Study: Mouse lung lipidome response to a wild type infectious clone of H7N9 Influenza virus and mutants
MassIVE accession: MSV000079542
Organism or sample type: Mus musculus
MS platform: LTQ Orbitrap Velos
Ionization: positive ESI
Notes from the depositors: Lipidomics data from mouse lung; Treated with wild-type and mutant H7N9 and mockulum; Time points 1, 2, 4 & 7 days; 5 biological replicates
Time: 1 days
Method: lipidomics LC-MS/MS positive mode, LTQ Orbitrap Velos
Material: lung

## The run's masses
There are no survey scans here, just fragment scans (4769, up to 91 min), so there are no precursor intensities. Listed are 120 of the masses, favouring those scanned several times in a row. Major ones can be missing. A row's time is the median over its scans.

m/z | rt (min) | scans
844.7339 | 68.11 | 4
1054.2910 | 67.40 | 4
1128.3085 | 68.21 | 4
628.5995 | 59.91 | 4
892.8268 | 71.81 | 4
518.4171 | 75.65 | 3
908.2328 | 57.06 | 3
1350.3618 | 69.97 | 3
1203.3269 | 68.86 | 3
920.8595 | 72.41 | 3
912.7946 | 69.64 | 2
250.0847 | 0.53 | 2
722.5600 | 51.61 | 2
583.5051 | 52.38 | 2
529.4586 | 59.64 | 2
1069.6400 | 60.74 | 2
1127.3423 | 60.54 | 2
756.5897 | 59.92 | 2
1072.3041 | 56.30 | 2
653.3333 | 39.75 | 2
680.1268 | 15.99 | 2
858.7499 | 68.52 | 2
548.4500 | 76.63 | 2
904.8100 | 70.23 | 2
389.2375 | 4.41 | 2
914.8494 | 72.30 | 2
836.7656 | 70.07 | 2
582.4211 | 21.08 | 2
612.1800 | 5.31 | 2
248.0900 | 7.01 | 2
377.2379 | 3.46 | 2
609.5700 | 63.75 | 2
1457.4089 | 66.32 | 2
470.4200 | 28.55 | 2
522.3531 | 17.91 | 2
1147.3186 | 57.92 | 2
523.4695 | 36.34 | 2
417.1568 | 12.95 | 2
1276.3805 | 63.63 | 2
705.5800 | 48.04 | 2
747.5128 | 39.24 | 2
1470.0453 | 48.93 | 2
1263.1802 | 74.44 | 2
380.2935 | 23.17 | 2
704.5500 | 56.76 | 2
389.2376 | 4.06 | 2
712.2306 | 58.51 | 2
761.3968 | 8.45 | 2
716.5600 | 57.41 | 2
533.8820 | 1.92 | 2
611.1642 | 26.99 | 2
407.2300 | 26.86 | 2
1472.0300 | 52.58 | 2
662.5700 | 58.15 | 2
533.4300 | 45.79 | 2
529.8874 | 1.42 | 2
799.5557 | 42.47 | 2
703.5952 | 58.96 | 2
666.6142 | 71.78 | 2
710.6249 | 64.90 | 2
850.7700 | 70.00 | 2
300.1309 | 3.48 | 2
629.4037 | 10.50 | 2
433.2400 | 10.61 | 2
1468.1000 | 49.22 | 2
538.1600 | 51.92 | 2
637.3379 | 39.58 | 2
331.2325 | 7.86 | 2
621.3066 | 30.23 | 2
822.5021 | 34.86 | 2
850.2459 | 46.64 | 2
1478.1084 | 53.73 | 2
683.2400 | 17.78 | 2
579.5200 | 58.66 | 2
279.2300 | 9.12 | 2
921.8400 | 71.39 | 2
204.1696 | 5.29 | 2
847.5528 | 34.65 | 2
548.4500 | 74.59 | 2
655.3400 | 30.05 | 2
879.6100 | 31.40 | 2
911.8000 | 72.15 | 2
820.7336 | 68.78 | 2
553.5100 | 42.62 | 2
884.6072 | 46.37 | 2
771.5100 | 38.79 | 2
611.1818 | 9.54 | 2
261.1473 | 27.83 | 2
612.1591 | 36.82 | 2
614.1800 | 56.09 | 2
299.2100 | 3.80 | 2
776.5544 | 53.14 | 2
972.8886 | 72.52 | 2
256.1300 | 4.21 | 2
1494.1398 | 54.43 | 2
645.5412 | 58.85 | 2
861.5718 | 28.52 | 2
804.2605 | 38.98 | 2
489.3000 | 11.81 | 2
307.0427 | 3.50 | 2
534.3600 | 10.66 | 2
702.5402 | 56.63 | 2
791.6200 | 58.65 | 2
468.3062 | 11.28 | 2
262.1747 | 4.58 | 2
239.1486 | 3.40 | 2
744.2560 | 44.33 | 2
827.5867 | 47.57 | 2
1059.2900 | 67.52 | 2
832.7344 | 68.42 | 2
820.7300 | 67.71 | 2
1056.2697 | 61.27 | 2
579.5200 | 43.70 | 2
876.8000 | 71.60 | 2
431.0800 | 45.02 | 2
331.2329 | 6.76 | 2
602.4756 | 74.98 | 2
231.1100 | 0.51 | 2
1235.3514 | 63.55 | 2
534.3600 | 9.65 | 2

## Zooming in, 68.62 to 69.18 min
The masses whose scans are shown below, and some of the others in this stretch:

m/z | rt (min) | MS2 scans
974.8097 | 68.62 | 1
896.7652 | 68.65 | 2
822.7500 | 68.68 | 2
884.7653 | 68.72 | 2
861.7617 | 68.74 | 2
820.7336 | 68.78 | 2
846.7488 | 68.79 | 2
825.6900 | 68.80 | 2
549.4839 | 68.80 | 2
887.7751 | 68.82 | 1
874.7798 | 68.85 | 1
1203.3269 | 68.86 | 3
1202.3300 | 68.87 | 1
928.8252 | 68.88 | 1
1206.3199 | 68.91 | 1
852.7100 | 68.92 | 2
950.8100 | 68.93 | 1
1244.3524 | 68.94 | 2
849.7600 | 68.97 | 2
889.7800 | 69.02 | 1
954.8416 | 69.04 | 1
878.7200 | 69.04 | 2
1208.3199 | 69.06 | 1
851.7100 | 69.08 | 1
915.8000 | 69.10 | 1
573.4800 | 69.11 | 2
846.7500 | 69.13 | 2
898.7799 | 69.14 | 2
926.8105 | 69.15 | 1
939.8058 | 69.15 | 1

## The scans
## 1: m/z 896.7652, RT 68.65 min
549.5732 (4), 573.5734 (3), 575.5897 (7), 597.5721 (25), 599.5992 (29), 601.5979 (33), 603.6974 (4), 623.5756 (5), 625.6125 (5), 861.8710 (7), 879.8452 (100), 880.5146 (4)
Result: Ion formula probably C57H102NO6+. Some main peaks are unassigned, so the spectrum may be mixed.

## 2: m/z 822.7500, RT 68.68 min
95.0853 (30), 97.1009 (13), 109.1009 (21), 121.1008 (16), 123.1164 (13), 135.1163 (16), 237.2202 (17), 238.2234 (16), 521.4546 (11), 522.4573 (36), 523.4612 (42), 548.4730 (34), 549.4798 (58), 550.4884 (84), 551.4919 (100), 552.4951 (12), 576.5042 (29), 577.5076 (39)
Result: Composition C51H100NO6+; not identified further.

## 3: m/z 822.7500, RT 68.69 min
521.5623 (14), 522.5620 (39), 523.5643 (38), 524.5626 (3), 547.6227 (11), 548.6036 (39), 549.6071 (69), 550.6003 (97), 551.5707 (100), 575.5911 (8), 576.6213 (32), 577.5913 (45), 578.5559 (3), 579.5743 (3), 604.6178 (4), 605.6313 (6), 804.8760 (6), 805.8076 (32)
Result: Ion formula probably C51H100NO6+.

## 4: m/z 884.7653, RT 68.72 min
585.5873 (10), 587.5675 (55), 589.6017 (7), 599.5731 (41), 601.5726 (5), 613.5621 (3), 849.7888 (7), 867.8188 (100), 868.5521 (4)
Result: Ion formula probably C56H102NO6+.

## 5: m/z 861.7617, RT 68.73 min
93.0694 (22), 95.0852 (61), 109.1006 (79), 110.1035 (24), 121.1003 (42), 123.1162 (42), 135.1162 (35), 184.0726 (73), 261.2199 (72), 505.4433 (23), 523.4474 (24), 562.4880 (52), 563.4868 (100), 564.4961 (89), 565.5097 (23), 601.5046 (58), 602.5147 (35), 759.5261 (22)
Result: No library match. No formula scored well. By mass alone: 135.1162 C10H15+, 123.1162 C9H15+, 121.1003 C9H13+, 109.1006 C8H13+, 95.0852 C7H11+, 93.0694 C7H9+.

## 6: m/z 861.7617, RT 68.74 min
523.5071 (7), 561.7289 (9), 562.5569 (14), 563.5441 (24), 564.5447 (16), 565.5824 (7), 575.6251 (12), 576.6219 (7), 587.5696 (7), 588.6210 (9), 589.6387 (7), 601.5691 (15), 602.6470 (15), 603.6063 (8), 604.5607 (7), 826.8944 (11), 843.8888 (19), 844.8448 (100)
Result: Composition C53H101N2O6+; not identified further. Another ion of the same compound would help confirm this.

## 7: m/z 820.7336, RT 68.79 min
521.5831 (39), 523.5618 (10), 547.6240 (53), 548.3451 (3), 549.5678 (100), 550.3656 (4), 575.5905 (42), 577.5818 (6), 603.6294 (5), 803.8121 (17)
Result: Composition C51H98NO6+; not identified further. A better scan would help confirm this.

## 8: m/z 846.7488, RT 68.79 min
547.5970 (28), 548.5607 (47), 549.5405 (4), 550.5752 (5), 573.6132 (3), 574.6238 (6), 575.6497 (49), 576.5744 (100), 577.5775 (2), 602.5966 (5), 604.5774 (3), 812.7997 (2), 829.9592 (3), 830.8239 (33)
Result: Composition C53H100NO6+; not identified further. A better scan would help confirm this.

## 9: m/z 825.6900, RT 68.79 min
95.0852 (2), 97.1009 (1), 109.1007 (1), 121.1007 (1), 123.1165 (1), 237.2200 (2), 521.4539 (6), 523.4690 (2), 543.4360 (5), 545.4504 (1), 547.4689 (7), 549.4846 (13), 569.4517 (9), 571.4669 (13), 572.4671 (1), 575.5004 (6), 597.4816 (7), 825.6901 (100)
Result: Ion formula probably C51H94NaO6+.
Fragment ions:
- 95.0852 C7H11+
- 97.1009 C7H13+
- 109.1007 C8H13+
- 121.1007 C9H13+
- 123.1165 C9H15+
- 237.2200 C16H29O+
- 545.4504 C33H62NaO4+
- 569.4517 C35H62NaO4+
- 571.4669 C35H64NaO4+
- 597.4816 C37H66NaO4+
- 825.6901 C51H94NaO6+ precursor

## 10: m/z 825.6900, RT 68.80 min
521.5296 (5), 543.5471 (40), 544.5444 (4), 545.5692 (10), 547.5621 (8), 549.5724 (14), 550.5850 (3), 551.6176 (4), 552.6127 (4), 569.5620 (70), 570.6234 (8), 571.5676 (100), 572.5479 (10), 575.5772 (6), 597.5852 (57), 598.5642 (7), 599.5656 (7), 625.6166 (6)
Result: Composition C51H94NaO6+; not identified further. A better scan would help confirm this.

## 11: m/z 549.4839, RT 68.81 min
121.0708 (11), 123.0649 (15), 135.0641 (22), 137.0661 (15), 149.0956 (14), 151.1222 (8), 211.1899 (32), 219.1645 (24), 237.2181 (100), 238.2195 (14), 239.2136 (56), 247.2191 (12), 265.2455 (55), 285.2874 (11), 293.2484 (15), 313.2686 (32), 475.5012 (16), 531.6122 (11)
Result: Composition C35H65O4+; not identified further. A better scan would help confirm this. Some main peaks are unassigned, so the spectrum may be mixed.

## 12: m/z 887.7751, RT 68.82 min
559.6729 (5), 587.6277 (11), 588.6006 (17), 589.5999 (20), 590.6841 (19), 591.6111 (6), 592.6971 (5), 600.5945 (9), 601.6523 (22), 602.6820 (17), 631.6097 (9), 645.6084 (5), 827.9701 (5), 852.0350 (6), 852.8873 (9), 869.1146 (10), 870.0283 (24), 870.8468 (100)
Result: Ion formula probably C55H103N2O6+. Another ion of the same compound would help confirm this.

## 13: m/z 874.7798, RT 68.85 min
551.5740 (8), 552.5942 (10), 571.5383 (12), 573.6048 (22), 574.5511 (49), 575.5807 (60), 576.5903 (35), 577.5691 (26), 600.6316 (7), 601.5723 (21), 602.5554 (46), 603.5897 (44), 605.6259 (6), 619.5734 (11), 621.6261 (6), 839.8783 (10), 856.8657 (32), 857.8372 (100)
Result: Ion formula probably C55H104NO6+.

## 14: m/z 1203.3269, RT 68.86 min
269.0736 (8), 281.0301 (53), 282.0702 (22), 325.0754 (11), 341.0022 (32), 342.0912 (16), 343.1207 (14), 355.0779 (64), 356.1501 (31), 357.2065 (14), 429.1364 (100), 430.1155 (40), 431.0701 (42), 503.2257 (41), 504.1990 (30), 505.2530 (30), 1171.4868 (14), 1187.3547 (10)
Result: Reads as siloxane background ion. A better scan would help confirm this. Confidence 0.93.

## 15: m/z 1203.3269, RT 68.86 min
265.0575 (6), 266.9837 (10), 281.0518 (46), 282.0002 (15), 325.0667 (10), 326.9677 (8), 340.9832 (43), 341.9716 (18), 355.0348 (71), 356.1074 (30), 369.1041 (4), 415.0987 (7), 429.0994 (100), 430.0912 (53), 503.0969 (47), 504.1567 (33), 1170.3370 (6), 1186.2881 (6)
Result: Reads as siloxane background ion. A better scan would help confirm this. Confidence 0.93.

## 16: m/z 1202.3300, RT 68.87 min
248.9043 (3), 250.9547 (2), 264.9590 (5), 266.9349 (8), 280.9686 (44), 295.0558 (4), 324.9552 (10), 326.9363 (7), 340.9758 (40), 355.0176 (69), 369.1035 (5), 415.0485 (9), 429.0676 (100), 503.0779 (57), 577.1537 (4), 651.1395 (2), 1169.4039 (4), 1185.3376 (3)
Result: Reads as siloxane background ion. A better scan would help confirm this. Confidence 0.93.

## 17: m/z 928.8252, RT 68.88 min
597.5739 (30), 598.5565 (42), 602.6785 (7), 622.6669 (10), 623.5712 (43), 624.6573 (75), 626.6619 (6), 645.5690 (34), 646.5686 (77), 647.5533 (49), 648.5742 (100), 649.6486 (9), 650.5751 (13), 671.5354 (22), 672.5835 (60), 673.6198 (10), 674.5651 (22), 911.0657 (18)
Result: Ion formula probably C59H110NO6+. A better scan would help confirm this.

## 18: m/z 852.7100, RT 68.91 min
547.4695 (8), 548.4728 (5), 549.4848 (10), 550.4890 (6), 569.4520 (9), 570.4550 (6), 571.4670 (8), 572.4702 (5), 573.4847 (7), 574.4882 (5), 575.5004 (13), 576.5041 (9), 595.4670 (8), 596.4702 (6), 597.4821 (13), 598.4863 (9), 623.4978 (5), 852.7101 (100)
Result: Ion formula probably C53H96NaO6+.

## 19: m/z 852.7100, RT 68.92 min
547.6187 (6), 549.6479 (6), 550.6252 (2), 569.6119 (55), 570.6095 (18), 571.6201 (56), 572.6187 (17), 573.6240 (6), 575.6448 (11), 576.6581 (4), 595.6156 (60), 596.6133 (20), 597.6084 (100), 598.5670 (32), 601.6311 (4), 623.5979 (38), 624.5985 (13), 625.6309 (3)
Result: Ion formula probably C53H96NaO6+. The selected precursor is its M+1 isotope peak.

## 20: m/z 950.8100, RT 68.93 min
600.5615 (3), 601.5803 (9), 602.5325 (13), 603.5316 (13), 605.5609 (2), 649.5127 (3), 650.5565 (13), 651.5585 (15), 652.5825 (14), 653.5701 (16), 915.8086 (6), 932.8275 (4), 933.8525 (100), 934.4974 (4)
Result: Composition C61H108NO6+; not identified further. Some main peaks are unassigned, so the spectrum may be mixed.

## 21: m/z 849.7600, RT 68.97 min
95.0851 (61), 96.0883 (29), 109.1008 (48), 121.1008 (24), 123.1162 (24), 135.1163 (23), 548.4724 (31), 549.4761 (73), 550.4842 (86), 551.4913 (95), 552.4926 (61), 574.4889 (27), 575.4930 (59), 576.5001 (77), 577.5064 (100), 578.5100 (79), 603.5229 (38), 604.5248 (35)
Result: Ion formula probably C52H101N2O6+. Another ion of the same compound would help confirm this. Confidence 0.61.
Fragment ions:
- 95.0851 C7H11+
- 109.1008 C8H13+
- 121.1008 C9H13+
- 123.1162 C9H15+
- 135.1163 C10H15+
- 577.5064 C36H67NO4+•
- 578.5100 C36H68NO4+
- 603.5229 C38H69NO4+•
- 604.5248 C38H70NO4+

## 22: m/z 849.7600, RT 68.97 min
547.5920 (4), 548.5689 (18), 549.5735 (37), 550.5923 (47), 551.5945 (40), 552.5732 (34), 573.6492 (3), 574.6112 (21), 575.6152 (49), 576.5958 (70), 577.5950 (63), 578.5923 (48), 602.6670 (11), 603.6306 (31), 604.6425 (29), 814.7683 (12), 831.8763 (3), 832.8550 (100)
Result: Ion formula probably C52H101N2O6+. Another ion of the same compound would help confirm this.

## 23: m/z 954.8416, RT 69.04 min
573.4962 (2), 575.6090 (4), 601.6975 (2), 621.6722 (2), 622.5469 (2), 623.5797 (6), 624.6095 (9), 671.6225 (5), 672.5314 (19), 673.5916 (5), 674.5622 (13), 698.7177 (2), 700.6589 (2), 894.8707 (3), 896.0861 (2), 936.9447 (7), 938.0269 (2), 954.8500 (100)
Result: Ion formula probably C61H112NO6+.

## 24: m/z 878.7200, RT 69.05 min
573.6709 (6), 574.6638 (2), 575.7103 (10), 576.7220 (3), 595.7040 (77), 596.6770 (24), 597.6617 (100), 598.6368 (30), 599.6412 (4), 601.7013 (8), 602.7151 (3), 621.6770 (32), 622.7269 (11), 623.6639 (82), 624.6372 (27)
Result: Ion formula probably C56H96NO6+.

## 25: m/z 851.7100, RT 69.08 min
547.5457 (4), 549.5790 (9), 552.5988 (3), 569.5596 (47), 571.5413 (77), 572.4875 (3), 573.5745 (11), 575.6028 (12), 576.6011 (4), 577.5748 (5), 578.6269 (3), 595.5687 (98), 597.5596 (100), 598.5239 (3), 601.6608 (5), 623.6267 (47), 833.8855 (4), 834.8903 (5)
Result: Ion formula probably C53H96NaO6+.
Fragment ions:
- 547.5457 C37H71O2+
- 569.5596 C38H74NaO+
- 597.5596 C41H73O2+
- 601.6608 C43H85+

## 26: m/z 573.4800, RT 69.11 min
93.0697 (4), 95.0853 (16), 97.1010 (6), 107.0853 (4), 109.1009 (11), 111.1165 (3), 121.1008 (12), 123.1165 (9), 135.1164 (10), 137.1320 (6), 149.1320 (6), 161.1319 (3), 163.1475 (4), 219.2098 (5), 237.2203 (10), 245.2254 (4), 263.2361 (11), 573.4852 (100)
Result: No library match. No formula scored well. By mass alone: 163.1475 C12H19+, 161.1319 C12H17+, 149.1320 C11H17+, 137.1320 C10H17+, 135.1164 C10H15+, 123.1165 C9H15+, 121.1008 C9H13+, 111.1165 C8H15+, 109.1009 C8H13+, 107.0853 C8H11+, 97.1010 C7H13+, 95.0853 C7H11+, 93.0697 C7H9+.

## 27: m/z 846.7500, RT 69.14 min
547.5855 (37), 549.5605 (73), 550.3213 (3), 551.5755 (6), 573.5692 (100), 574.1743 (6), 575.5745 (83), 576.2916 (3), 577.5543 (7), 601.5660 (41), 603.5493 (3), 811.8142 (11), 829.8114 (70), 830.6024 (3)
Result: Ion formula probably C53H100NO6+.

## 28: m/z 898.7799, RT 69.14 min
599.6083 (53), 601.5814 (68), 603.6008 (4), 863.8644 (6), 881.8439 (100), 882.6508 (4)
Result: Ion formula probably C57H104NO6+. A better scan would help confirm this.

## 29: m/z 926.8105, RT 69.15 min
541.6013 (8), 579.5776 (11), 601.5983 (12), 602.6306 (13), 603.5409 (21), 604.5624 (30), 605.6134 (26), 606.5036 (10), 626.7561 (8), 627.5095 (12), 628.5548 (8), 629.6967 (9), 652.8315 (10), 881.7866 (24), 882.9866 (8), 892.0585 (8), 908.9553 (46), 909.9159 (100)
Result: Ion formula probably C59H108NO6+.

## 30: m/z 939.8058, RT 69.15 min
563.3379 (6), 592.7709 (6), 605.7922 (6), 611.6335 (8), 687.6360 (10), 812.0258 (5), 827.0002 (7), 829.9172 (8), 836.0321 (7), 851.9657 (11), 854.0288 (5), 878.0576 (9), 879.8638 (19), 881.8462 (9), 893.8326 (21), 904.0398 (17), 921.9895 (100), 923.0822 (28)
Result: Ion formula probably C59H107N2O6+. Another ion of the same compound would help confirm this.

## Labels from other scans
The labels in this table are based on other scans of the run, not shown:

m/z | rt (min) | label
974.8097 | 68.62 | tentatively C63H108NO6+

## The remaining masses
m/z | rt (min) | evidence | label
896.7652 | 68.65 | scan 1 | tentatively C57H102NO6+ (the spectrum may be mixed)
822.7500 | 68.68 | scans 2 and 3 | probably C51H100NO6+
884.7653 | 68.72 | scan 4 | tentatively C56H102NO6+
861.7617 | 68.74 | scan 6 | probably C53H101N2O6+
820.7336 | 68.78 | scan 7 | probably C51H98NO6+
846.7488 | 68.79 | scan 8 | probably C53H100NO6+
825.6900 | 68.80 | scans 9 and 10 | tentatively C51H94NaO6+
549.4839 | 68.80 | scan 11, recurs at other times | probably C35H65O4+ (the spectrum may be mixed) (perhaps background, or a peak's tail)
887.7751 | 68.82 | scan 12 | tentatively C55H103N2O6+
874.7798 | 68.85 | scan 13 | tentatively C55H104NO6+
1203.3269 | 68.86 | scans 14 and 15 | probably a siloxane background ion
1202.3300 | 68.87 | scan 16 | probably a siloxane background ion
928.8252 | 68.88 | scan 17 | tentatively C59H110NO6+
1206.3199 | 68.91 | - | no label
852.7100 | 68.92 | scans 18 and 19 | perhaps an isotope peak of C53H96NaO6+
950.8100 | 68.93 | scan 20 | probably C61H108NO6+ (the spectrum may be mixed)
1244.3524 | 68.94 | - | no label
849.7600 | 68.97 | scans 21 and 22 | tentatively C52H101N2O6+
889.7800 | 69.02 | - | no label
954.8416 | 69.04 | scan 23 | tentatively C61H112NO6+
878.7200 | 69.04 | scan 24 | tentatively C56H96NO6+
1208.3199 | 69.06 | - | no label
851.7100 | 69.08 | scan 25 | tentatively C53H96NaO6+
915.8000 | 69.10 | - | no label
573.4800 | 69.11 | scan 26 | no label
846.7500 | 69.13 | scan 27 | tentatively C53H100NO6+
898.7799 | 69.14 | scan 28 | tentatively C57H104NO6+
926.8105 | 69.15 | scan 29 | tentatively C59H108NO6+
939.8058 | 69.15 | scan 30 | tentatively C59H107N2O6+